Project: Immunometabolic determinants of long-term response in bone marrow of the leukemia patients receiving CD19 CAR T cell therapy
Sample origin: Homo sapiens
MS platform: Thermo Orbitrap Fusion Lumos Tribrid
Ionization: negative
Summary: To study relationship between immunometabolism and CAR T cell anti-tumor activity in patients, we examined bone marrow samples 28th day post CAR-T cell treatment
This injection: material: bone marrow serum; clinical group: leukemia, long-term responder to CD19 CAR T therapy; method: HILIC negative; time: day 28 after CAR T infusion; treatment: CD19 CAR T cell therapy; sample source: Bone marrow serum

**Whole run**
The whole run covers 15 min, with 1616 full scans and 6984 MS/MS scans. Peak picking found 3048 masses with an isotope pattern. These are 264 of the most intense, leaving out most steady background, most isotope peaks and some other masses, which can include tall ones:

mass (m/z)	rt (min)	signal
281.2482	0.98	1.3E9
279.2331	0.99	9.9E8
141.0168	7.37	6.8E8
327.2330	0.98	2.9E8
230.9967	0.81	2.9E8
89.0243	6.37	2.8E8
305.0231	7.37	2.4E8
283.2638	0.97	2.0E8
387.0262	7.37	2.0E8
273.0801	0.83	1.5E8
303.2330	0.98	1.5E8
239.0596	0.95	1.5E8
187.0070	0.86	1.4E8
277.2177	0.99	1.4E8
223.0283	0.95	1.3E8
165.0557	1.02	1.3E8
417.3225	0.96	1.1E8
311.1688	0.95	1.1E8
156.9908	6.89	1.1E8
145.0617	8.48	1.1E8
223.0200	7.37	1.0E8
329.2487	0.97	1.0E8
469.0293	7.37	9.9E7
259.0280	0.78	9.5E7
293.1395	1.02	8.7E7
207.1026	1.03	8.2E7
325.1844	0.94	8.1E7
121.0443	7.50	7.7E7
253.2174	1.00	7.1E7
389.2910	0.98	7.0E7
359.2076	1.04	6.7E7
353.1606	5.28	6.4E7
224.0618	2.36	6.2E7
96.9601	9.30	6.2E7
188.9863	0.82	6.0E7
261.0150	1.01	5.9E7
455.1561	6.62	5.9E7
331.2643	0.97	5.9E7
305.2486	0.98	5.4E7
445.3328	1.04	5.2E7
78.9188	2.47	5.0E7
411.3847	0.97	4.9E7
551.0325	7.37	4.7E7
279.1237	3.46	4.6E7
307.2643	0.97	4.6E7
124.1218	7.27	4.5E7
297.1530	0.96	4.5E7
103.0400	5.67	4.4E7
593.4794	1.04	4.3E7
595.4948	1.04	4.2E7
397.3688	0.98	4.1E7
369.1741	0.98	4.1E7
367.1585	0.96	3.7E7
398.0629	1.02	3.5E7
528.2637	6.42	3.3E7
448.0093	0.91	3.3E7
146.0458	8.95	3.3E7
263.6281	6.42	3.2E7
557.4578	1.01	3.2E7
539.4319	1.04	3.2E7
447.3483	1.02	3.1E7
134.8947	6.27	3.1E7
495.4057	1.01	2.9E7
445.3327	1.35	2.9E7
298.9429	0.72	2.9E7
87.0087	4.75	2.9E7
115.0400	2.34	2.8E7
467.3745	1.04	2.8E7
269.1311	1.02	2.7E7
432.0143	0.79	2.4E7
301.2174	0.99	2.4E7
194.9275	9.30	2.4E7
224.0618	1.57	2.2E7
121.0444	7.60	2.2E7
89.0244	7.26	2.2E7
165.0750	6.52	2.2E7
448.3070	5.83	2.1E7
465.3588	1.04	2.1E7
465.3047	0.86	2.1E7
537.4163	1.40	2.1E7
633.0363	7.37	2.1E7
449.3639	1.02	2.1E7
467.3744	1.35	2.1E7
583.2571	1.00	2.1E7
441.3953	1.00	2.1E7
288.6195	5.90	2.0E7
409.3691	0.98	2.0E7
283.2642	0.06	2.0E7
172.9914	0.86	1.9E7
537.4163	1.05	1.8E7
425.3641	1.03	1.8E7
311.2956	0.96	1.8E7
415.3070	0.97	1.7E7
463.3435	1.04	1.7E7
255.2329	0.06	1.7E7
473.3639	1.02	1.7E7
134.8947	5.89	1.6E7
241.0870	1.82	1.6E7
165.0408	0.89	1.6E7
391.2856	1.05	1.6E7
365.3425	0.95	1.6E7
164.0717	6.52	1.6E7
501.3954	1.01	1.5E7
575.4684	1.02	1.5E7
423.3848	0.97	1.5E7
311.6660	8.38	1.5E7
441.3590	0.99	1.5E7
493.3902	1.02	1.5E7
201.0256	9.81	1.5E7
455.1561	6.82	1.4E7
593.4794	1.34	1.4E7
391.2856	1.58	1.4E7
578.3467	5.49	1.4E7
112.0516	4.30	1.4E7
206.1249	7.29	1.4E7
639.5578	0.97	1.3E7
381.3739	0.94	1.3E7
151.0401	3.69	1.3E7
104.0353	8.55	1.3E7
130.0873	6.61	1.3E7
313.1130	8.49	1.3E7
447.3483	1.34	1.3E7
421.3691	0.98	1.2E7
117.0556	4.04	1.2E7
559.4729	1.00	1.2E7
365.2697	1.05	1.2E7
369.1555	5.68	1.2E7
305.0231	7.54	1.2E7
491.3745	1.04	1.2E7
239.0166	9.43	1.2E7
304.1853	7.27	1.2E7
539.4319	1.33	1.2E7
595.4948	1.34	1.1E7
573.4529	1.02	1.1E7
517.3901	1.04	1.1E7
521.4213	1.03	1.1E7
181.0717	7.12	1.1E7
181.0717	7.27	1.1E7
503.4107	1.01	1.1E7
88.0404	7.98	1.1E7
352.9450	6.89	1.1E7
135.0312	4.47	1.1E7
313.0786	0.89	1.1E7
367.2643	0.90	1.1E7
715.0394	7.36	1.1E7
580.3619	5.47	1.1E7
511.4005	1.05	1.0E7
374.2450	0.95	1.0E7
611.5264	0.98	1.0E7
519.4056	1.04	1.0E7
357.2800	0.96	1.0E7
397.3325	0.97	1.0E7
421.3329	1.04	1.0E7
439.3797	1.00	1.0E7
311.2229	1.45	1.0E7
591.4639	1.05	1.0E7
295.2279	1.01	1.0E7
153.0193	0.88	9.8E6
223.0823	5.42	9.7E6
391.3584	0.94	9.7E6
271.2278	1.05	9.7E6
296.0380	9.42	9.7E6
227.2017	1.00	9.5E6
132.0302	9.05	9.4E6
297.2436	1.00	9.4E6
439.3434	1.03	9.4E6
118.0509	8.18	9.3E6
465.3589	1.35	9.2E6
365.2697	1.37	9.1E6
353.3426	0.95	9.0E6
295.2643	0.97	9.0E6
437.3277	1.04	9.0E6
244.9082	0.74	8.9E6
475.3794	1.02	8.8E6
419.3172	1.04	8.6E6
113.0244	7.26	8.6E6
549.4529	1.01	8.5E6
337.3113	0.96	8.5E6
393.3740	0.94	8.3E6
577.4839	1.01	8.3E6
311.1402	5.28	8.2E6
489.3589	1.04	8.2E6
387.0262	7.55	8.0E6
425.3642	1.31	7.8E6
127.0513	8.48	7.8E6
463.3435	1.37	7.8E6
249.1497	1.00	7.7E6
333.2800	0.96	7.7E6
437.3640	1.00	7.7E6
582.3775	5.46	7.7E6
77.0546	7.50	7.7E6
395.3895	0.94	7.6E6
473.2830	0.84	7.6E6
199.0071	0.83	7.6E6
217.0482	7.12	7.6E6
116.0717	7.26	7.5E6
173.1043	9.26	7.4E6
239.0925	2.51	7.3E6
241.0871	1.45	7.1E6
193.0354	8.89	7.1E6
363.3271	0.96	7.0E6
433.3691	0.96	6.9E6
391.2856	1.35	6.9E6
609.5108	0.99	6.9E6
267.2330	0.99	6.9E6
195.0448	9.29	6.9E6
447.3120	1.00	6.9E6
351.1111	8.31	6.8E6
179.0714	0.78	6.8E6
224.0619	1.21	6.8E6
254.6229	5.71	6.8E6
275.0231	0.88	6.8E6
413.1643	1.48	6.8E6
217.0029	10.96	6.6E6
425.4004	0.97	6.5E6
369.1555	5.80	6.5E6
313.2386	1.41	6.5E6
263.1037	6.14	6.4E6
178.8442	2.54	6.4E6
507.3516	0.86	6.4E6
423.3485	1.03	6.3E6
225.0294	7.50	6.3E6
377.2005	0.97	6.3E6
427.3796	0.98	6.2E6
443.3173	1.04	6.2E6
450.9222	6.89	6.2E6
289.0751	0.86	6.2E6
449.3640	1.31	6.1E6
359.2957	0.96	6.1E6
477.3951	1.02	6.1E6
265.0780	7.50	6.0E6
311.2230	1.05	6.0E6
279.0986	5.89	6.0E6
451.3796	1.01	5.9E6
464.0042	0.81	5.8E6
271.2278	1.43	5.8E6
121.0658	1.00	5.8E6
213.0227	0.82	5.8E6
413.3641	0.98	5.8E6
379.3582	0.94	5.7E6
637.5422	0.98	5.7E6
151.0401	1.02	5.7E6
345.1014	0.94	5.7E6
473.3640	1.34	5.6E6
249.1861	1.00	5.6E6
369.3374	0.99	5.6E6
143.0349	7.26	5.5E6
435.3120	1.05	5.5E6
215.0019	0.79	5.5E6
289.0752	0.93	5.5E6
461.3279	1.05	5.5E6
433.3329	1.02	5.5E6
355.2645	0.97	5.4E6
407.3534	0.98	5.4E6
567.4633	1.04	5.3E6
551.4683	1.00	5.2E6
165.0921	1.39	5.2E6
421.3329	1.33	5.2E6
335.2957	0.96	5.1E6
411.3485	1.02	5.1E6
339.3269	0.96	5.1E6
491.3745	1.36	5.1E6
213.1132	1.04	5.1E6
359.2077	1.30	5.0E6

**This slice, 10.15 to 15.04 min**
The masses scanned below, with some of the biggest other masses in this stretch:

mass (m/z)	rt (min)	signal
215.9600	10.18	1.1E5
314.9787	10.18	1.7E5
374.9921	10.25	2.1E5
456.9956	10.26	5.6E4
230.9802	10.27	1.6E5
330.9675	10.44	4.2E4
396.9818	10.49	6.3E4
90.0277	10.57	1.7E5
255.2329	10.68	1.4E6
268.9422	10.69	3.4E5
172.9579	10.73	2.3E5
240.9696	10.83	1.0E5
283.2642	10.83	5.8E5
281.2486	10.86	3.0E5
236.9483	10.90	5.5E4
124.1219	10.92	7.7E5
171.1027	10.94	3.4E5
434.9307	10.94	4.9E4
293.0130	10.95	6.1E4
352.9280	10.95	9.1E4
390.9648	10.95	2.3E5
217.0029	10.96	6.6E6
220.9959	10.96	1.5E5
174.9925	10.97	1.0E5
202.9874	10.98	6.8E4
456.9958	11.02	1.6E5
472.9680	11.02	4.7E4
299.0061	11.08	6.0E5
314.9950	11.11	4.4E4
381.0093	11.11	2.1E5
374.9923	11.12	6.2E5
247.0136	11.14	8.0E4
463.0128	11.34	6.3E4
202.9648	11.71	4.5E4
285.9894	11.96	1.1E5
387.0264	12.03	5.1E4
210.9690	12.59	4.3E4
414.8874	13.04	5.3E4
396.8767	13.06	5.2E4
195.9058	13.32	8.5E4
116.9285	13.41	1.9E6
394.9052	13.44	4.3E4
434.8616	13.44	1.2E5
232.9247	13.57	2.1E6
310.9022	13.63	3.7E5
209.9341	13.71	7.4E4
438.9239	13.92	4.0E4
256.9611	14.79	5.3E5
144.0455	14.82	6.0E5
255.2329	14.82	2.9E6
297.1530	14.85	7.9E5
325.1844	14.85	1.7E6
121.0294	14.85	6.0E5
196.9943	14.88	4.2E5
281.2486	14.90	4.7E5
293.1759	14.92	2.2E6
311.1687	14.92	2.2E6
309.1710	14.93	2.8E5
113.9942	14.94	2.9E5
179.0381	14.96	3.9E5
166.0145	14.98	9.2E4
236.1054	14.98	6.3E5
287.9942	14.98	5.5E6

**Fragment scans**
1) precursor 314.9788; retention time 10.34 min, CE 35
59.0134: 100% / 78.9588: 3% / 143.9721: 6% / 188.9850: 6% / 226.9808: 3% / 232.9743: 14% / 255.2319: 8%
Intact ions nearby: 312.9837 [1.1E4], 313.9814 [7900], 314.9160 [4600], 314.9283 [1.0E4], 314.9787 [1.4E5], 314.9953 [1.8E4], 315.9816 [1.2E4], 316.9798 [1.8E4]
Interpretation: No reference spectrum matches. Tentative formulas, best first: C12H3ClF3N2O3-, score 0.27. Small ions: 59.0134 C2H3O2-.

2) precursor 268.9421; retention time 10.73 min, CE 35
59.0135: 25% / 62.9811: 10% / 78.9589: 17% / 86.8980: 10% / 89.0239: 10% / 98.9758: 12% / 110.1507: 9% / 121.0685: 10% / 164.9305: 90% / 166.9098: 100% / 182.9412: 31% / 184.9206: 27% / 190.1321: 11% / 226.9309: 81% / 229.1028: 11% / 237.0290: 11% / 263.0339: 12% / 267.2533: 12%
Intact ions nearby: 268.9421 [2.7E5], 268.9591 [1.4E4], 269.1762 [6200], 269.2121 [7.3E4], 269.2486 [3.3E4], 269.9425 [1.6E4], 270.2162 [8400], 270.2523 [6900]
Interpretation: Reads as inorganic or metal-containing ion. (p = 0.80)

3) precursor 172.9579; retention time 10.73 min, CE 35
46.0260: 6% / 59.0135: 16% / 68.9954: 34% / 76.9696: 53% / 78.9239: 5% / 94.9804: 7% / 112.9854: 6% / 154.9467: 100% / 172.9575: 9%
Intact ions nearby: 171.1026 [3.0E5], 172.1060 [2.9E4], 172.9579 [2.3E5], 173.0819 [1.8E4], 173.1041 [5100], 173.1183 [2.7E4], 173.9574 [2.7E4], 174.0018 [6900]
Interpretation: Reads as inorganic or metal-containing ion. (p = 0.80)

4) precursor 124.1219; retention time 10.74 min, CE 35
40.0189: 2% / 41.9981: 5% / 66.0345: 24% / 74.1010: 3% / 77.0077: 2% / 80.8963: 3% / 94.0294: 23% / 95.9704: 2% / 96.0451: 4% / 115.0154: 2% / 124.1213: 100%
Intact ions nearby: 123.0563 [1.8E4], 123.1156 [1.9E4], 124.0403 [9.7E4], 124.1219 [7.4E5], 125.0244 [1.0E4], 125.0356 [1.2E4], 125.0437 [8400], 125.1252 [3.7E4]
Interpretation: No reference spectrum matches. Formula: undetermined.

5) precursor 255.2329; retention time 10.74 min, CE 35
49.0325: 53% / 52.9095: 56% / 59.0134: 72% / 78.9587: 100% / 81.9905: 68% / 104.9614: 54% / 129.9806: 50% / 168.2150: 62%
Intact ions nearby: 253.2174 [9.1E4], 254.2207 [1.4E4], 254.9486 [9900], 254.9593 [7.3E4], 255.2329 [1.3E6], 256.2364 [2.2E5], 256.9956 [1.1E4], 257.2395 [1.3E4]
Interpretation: C16H31O2-; most likely C16H32O2 as [M-H]-. No structure assigned. Much of the strong signal is not assigned to this ion.

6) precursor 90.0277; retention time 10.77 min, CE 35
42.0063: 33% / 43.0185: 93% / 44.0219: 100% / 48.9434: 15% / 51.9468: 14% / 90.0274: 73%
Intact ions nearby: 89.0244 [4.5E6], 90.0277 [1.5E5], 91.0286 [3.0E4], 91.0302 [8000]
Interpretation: Ion formula C3H5O3-; adduct and structure open. The selected precursor is its M+1 isotope peak.

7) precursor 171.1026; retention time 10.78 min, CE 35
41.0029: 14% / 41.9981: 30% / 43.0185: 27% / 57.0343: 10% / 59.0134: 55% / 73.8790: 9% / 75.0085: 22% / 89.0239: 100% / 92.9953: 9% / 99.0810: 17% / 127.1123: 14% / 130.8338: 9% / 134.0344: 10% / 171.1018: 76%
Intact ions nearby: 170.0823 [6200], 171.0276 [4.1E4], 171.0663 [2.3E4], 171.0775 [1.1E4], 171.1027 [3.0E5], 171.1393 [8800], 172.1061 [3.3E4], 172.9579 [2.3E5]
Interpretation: [M-H]- of C9H16O3, probably 3-Hexenyl lactate, CCC=CCCOC(=O)C(C)O. (p = 0.71).
Assigned peaks: m/z 171.1018 precursor | m/z 127.1123 C8H15O- (loss of CO2) | m/z 99.0810 C6H11O- from *OCCC=CCC | m/z 89.0239 C3H5O3- (loss of C6H10) | m/z 75.0085 C2H3O3- (loss of C7H12) | m/z 59.0134 C2H3O2- acetate or sugar cross-ring ion | m/z 57.0343 C3H5O- | m/z 43.0185 C2H3O- | m/z 41.0029 C2HO-
Ranked candidates for C9H16O3 [M-H]-: 0.71 3-Hexenyl lactate, CCC=CCCOC(=O)C(C)O | 0.29 none of these

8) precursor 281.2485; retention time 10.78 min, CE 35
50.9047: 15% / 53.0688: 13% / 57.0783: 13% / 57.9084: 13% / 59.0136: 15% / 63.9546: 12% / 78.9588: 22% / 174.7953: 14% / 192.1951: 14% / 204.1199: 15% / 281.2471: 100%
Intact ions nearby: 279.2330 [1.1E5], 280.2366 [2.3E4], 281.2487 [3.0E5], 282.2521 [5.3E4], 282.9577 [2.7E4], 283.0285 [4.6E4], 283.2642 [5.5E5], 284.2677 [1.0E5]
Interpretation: Ion formula C18H33O2-; adduct and structure open. A better scan would help confirm this. Much of the strong signal is not assigned to this ion.

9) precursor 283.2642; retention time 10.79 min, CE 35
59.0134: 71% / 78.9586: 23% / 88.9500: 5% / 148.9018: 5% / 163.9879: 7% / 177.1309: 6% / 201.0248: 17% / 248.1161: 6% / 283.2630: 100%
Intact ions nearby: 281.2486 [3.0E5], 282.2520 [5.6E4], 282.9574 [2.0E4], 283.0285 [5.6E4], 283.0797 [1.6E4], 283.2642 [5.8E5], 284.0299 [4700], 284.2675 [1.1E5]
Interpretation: C18H35O2-; most likely C18H36O2 as [M-H]-. No structure assigned. (p = 0.88).
Assigned peaks: m/z 283.2630 precursor | m/z 59.0134 C2H3O2-
Ranked candidates for C18H36O2 [M-H]-: 0.21 stearic acid, CCCCCCCCCCCCCCCCCC(=O)O | 0.07 Palmityl acetate, CCCCCCCCCCCCCCCCOC(C)=O | 0.72 none of these

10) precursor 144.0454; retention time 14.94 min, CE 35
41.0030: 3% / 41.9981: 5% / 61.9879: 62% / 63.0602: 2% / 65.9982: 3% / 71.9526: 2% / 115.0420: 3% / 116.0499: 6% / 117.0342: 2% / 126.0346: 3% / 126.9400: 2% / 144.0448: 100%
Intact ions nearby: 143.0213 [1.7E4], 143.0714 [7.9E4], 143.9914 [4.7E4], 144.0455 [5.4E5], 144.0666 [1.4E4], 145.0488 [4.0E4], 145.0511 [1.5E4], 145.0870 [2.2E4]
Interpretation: Ion formula C9H6NO-; adduct and structure open.

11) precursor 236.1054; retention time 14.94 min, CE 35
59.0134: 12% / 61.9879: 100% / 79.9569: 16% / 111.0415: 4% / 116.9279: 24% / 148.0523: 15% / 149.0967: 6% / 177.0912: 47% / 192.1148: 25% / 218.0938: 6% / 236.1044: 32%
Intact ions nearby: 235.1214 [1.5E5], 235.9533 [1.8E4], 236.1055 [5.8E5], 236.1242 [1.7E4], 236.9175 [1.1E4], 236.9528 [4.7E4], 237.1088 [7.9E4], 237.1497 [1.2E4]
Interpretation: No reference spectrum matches. Tentative formulas, best first: C9H19NO4P-, score 0.16. Neutral losses: CO2 to 192.1148. Small ions: 59.0134 C2H3O2-.

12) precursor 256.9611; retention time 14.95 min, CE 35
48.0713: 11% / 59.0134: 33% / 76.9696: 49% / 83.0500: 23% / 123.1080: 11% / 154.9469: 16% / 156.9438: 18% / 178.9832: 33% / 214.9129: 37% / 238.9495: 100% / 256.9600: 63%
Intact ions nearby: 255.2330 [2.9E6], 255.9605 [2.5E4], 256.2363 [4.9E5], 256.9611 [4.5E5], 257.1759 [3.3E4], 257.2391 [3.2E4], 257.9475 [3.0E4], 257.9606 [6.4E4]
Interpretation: Reads as inorganic or metal-containing ion. (p = 0.80) The spectrum may be mixed.

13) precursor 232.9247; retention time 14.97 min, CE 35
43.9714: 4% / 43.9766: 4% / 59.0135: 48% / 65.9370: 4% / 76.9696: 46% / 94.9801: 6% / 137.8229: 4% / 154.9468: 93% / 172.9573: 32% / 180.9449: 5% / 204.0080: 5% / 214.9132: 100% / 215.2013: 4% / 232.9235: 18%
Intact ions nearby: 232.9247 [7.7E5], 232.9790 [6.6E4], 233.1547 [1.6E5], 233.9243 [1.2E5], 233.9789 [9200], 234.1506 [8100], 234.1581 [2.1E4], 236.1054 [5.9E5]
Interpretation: Reads as inorganic or metal-containing ion. (p = 0.80)

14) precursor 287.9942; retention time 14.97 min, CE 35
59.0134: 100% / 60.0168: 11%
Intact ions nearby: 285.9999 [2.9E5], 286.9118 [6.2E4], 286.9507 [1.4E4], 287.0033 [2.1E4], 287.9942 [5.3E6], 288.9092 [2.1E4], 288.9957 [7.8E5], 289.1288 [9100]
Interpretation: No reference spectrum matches. Tentative formulas, best first: C8H8N3O5P2-, score 0.17. Small ions: 59.0134 C2H3O2-.

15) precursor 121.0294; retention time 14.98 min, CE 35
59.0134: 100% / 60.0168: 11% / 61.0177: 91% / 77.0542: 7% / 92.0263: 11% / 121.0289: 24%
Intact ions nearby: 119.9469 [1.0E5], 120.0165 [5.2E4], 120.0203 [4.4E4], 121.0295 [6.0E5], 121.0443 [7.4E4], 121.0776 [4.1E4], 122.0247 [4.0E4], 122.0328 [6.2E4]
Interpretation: C7H5O2-; most likely C7H6O2 as [M-H]-. No structure assigned.

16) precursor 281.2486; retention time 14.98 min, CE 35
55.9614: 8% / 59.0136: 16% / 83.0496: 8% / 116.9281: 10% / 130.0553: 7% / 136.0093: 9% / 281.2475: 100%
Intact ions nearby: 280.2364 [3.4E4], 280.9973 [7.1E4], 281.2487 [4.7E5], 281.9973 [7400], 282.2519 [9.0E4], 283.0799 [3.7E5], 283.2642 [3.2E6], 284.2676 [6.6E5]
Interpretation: Best ion formula, uncertain: C18H33O2-.

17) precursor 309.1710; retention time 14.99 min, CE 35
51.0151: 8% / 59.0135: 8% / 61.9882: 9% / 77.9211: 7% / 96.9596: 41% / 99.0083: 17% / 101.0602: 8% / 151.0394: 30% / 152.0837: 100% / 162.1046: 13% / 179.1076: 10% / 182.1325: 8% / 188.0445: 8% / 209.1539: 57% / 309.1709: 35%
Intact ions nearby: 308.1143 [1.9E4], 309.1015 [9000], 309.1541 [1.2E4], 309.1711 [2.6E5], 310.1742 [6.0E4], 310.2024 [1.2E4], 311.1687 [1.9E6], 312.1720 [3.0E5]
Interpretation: C17H25O5-; most likely C17H26O5 as [M-H]-. No structure assigned. (p = 0.73).
Assigned peaks: m/z 309.1709 precursor | m/z 209.1539 C13H21O2- | m/z 179.1076 C11H15O2- | m/z 162.1046 C11H14O-• | m/z 152.0837 C9H12O2-• | m/z 151.0394 C8H7O3- | m/z 101.0602 C5H9O2- | m/z 99.0083 C4H3O3- | m/z 59.0135 C2H3O2-

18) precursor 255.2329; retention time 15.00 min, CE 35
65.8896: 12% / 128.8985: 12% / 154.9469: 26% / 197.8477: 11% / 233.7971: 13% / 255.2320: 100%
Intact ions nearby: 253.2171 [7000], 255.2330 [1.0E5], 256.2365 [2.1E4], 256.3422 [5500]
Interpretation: Best ion formula, uncertain: C16H31O2-.

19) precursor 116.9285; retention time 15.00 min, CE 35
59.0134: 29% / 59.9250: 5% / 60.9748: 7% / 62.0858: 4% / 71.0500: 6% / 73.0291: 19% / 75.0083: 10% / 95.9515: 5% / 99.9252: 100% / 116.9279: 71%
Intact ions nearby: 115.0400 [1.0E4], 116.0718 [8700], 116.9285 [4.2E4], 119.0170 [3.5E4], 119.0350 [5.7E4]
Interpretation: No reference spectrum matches. Formula: undetermined.

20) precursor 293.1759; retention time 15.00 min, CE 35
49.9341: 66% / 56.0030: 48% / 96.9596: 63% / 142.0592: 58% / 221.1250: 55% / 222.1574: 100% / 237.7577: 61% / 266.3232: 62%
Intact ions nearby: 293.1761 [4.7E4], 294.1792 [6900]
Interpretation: Best ion formula, uncertain: C17H25O4-. Much of the strong signal is not assigned to this ion.

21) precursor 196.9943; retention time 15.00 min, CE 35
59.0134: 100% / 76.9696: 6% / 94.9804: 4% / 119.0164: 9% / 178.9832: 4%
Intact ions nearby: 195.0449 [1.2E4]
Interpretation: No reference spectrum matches. Tentative formulas, best first: C5H9O4S2-, score 0.66. The first would be C5H10O4S2 as [M-H]-. Assuming C5H9O4S2-: fragment formulas: 119.0164 C4H7O2S-, 76.9696 CHO2S-, 59.0134 C2H3O2-.

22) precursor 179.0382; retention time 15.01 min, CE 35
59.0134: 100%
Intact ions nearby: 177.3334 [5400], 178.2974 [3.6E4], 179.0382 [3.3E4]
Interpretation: Best ion formula, uncertain: C6H11O4S-. (p = 0.68) The spectrum may be mixed.
Assigned peaks: m/z 59.0134 C2H3O2-

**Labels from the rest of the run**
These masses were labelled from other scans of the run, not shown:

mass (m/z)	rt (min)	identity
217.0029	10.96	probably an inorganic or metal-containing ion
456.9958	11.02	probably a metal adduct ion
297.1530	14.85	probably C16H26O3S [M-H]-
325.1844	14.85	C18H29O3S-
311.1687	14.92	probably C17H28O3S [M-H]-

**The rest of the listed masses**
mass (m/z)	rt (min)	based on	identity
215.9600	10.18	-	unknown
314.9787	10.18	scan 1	unknown
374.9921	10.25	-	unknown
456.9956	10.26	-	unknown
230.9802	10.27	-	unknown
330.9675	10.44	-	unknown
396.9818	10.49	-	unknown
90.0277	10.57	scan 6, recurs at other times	perhaps an isotope peak of C3H5O3- (perhaps background, or a peak's tail)
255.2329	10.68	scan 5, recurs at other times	probably C16H32O2 [M-H]- (the spectrum may be mixed) (perhaps background, or a peak's tail)
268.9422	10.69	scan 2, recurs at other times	probably an inorganic or metal-containing ion (perhaps background, or a peak's tail)
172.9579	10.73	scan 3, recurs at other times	probably an inorganic or metal-containing ion (perhaps background, or a peak's tail)
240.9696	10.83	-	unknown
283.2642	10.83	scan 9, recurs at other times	probably C18H36O2 [M-H]- (perhaps background, or a peak's tail)
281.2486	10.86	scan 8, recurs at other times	probably C18H33O2- (the spectrum may be mixed) (perhaps background, or a peak's tail)
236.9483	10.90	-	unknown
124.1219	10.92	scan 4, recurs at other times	unknown (perhaps background, or a peak's tail)
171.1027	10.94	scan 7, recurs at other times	likely 3-Hexenyl lactate, C9H16O3 [M-H]- (perhaps background, or a peak's tail)
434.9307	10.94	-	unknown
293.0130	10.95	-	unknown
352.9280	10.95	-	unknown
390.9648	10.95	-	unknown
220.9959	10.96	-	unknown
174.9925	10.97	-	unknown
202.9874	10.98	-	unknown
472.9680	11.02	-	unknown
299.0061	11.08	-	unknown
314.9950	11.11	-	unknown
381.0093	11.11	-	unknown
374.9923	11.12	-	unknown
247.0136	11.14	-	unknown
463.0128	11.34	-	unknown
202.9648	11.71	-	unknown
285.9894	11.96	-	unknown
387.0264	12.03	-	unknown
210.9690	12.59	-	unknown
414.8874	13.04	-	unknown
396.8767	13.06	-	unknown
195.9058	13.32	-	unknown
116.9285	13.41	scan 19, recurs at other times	unknown (perhaps background, or a peak's tail)
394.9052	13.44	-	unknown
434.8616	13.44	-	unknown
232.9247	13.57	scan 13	probably an inorganic or metal-containing ion
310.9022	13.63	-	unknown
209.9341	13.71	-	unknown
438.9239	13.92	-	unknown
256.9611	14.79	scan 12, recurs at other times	probably an inorganic or metal-containing ion (perhaps background, or a peak's tail)
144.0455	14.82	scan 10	probably C9H6NO-
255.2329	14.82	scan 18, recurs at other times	tentatively C16H31O2- (perhaps background, or a peak's tail)
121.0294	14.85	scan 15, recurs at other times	probably C7H6O2 [M-H]- (perhaps background, or a peak's tail)
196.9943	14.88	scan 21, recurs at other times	unknown (perhaps background, or a peak's tail)
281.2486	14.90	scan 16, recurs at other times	tentatively C18H33O2- (perhaps background, or a peak's tail)
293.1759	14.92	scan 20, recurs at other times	tentatively C17H25O4- (the spectrum may be mixed) (perhaps background, or a peak's tail)
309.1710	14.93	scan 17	probably C17H26O5 [M-H]-
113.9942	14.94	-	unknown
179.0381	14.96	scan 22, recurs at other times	tentatively C6H11O4S- (the spectrum may be mixed) (perhaps background, or a peak's tail)
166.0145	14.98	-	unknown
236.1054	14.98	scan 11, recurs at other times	unknown (perhaps background, or a peak's tail)
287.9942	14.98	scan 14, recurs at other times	unknown (perhaps background, or a peak's tail)